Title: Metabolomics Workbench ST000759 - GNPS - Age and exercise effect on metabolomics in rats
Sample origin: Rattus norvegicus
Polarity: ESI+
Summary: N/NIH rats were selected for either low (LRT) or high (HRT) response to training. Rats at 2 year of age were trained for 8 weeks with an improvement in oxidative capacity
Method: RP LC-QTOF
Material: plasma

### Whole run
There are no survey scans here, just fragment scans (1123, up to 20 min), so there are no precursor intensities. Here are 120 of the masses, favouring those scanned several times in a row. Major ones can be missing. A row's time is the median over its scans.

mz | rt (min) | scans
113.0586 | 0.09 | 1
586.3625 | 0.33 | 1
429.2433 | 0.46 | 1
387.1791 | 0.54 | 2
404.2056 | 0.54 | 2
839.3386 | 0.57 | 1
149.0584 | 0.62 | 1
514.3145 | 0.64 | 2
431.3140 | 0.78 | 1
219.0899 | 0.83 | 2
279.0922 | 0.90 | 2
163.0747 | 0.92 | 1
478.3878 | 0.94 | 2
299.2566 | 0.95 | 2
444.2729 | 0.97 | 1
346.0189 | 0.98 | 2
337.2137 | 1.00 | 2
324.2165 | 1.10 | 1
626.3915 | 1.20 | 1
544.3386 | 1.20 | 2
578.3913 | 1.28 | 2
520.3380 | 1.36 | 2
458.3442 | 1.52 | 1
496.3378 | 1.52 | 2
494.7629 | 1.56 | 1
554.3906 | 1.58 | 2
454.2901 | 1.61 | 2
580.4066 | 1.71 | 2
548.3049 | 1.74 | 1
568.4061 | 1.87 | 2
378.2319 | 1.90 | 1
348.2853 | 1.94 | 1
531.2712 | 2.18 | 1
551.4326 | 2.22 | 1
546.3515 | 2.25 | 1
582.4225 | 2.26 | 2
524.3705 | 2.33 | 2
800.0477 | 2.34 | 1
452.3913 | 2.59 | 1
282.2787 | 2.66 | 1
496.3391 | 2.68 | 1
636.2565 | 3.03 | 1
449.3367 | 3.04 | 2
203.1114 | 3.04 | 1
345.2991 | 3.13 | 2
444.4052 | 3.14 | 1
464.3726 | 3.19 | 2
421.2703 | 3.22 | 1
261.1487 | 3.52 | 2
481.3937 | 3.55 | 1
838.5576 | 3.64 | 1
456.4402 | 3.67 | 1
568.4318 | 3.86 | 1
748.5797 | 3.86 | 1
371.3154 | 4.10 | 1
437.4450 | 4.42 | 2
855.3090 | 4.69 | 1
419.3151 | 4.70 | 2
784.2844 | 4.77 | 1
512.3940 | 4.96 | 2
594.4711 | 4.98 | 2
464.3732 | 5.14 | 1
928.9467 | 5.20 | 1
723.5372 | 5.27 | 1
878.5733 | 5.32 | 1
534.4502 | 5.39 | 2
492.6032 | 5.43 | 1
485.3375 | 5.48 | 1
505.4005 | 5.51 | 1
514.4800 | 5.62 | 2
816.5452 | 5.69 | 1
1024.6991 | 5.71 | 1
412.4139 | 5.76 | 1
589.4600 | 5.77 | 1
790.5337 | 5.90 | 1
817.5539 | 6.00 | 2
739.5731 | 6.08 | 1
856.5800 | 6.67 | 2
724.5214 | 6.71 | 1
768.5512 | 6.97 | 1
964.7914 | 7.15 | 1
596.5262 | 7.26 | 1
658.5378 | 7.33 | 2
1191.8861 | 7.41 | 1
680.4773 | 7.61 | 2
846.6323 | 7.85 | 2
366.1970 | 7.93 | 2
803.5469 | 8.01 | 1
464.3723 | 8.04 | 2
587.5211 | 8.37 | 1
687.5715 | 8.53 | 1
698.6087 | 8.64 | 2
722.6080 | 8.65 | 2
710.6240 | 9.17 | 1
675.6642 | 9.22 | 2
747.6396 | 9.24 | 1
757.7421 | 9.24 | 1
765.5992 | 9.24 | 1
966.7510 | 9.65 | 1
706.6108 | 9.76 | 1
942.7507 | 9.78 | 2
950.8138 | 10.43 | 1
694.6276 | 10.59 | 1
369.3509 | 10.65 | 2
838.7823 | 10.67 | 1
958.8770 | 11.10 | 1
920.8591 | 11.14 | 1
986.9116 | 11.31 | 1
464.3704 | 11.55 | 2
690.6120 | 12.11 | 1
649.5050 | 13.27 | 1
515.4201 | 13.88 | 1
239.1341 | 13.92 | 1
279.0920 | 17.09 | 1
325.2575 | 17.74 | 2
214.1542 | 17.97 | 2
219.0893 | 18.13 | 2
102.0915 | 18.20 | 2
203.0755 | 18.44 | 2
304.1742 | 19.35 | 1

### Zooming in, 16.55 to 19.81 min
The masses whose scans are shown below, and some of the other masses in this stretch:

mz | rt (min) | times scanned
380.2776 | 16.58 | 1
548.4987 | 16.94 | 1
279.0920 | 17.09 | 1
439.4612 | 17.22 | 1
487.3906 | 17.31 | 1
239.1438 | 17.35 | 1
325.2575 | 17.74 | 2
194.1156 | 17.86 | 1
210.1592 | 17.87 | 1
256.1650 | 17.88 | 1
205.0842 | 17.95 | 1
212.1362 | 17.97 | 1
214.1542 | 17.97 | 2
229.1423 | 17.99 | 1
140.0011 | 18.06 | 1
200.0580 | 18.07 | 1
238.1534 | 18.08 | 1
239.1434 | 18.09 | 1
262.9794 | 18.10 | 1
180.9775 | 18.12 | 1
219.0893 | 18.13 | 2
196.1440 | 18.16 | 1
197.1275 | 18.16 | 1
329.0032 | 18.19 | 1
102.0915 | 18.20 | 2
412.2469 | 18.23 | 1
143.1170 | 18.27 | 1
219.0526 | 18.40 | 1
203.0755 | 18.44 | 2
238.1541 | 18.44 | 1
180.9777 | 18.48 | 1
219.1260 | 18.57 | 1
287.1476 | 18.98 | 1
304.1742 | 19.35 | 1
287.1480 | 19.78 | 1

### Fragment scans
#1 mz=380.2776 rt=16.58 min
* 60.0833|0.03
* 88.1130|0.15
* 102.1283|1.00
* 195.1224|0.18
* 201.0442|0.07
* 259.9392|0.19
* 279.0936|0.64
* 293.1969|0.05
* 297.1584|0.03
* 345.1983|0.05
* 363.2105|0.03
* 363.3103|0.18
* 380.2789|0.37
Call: Small ions: 102.1283 C6H16N+, 88.1130 C5H14N+.

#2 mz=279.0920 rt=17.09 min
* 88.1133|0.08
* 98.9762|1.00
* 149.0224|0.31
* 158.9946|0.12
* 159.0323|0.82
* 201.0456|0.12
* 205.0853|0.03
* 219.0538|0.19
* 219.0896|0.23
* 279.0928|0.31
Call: Reads as metal adduct ion.

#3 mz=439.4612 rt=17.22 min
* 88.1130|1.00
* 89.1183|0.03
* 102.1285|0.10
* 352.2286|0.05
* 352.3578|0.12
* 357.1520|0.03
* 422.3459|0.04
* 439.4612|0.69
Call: Ion formula probably C28H59N2O+.
Fragment ions:
  88.1130 = C5H14N+
  102.1285 = C6H16N+
  352.3578 = C23H46NO+ (C5H13N lost)
  439.4612 = C28H59N2O+ precursor

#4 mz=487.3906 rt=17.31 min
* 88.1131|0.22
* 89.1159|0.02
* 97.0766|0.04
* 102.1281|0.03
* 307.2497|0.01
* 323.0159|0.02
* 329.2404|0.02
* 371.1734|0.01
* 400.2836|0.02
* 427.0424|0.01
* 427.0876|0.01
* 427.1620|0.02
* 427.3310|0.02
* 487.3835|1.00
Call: Small ions: 102.1281 C6H16N+, 97.0766 C5H9N2+.

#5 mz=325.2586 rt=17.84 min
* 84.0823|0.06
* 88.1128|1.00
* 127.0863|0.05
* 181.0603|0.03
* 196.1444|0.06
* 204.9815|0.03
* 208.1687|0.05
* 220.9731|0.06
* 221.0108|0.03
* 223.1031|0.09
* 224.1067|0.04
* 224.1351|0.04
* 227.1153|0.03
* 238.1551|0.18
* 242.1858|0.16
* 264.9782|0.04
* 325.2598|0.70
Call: Small ions: 88.1128 C5H14N+. Ranked ion formulas (unconfirmed): C17H33N4O2+, score 0.14.

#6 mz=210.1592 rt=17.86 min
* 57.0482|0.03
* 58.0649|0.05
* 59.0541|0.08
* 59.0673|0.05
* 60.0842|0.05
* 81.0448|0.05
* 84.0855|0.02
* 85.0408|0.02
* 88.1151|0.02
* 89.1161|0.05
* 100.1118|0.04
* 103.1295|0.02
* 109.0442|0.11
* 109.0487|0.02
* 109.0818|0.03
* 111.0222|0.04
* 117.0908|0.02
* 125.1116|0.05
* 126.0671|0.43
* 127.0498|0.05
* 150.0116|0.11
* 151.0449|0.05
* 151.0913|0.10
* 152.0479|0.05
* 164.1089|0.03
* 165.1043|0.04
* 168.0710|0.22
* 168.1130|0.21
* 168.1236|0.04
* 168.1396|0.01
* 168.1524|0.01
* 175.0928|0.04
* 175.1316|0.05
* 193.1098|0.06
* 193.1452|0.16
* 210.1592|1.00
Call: Ion formula probably C11H20N3O+. The call may need more than this one scan.

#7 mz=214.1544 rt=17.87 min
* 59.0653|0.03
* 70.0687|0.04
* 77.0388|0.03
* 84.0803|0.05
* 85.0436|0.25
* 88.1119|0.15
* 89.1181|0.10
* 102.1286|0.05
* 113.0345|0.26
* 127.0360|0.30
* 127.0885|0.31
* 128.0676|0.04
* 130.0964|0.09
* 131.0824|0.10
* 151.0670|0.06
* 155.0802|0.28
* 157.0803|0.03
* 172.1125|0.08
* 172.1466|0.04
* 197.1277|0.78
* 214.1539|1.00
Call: Ion formula probably C10H20N3O2+. The call may need more than this one scan.
Fragment ions:
  84.0803 = C5H10N+
  88.1119 = C5H14N+
  102.1286 = C6H16N+
  113.0345 = C4H5N2O2+
  130.0964 = C5H12N3O+ (C5H8O lost)
  131.0824 = C5H11N2O2+ (C5H9N lost)
  197.1277 = C10H17N2O2+ (NH3 lost)
  214.1539 = C10H20N3O2+ precursor

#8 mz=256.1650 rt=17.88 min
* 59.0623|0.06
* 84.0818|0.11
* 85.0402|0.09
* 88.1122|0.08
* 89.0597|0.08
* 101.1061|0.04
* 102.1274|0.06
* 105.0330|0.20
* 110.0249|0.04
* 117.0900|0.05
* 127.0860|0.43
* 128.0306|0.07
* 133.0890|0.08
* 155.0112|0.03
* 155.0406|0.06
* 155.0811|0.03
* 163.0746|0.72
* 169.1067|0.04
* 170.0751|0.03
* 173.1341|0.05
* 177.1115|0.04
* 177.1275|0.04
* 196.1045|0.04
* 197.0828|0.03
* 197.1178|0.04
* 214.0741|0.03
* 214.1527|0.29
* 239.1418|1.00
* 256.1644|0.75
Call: Ion formula probably C12H22N3O3+.

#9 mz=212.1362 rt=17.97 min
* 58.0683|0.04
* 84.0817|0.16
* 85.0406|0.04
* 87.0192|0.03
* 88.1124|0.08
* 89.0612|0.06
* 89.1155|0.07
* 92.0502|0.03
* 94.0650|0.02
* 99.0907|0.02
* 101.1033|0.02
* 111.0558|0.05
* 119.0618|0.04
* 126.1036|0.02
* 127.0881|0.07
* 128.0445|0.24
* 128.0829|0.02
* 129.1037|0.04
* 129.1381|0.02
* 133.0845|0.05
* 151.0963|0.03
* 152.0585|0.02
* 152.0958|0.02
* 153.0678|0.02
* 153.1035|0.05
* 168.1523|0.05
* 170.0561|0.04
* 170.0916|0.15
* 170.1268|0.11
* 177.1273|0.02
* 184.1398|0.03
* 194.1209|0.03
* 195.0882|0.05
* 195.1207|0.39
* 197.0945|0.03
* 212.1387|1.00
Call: Losses from the precursor: C2H2O to 170.1268. Small ions: 129.1381 C7H17N2+, 99.0907 C5H11N2+, 88.1124 C5H14N+, 84.0817 C5H10N+. Possible markers: 84.0817 (lysine or pipecolate immonium).

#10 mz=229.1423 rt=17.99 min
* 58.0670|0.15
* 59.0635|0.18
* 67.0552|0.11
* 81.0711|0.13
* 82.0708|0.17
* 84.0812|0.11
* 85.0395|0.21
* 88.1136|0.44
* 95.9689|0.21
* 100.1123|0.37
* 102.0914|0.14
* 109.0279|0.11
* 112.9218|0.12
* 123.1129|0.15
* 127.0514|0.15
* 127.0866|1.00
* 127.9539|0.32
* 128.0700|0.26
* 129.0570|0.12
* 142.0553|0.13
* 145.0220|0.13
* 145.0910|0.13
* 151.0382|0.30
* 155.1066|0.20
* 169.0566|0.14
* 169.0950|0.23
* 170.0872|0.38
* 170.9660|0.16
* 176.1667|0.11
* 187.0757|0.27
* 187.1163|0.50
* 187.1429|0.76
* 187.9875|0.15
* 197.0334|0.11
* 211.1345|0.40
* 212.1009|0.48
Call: Small ions: 100.1123 C6H14N+, 84.0812 C5H10N+.

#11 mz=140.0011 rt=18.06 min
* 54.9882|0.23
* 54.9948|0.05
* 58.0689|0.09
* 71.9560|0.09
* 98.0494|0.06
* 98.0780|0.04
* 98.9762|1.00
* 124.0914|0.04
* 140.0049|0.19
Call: Reads as inorganic or metal-containing ion.

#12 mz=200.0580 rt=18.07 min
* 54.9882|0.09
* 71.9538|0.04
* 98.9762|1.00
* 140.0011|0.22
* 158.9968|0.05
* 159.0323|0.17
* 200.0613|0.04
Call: Likely calcium adduct ion: CaC7H14NO3+.

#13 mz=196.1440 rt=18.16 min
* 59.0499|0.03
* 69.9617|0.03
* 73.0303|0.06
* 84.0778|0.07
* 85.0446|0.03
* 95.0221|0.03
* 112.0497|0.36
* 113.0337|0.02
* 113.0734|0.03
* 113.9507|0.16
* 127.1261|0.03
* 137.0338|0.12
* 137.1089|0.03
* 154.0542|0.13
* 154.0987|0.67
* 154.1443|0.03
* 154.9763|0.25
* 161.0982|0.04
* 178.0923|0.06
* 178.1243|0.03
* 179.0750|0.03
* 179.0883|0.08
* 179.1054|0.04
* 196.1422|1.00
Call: Losses from the precursor: C3H6 to 154.0987. Small ions: 112.0497 C4H6N3O+.

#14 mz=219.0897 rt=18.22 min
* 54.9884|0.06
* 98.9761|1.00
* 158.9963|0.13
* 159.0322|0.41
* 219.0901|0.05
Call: Reads as metal adduct ion.

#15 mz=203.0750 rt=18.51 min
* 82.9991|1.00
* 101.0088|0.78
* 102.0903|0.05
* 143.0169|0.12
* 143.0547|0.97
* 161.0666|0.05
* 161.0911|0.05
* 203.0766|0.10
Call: Losses from the precursor: C2H4O2 to 143.0547.

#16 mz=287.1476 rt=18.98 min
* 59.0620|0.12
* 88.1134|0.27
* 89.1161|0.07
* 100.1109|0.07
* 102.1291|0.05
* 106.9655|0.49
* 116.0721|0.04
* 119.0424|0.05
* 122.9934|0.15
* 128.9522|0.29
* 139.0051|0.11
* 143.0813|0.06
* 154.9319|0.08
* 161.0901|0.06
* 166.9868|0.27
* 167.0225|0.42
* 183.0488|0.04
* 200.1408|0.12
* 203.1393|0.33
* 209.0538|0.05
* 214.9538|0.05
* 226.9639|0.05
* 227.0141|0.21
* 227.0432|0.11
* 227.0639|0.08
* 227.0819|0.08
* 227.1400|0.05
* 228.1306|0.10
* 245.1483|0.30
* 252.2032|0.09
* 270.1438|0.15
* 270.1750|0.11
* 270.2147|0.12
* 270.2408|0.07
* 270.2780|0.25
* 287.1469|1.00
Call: Small ions: 143.0813 C6H11N2O2+.

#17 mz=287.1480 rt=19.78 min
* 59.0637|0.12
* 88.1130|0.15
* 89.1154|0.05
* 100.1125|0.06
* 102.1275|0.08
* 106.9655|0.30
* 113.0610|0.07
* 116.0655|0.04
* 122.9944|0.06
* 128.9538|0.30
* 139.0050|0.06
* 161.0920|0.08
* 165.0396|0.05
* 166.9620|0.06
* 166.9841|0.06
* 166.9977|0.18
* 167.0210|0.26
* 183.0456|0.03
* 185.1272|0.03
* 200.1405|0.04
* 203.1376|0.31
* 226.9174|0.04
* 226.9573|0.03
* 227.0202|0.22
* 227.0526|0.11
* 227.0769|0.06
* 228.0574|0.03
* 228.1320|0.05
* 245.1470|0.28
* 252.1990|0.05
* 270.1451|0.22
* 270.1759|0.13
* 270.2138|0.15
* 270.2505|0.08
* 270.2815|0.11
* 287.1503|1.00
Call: Small ions: 102.1275 C6H16N+, 100.1125 C6H14N+, 88.1130 C5H14N+.

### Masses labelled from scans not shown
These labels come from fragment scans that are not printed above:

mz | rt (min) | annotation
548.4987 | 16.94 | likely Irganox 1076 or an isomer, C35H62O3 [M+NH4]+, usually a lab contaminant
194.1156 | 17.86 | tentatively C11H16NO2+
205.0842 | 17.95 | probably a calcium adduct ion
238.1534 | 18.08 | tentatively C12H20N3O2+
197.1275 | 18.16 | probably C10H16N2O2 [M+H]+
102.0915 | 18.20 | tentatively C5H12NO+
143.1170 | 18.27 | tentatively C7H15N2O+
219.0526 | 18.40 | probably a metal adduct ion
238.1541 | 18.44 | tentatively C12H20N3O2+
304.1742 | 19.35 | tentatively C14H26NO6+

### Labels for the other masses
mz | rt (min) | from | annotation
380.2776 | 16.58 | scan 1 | no label
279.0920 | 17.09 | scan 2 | probably a metal adduct ion
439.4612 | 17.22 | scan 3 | tentatively C28H59N2O+
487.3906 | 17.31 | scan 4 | no label
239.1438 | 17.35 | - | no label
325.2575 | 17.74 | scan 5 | no label
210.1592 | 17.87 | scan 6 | tentatively C11H20N3O+
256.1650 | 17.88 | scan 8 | tentatively C12H22N3O3+
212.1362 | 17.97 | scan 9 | no label
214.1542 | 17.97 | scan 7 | tentatively C10H20N3O2+
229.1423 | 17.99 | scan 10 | no label
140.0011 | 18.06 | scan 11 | probably an inorganic or metal-containing ion
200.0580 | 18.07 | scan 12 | probably a calcium adduct ion
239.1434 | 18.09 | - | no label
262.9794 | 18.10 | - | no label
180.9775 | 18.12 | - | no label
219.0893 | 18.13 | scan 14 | probably a metal adduct ion
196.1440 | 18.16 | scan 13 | no label
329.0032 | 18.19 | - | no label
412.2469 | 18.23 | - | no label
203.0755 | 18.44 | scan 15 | no label
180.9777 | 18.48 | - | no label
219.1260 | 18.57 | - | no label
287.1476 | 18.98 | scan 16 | no label
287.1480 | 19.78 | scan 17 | no label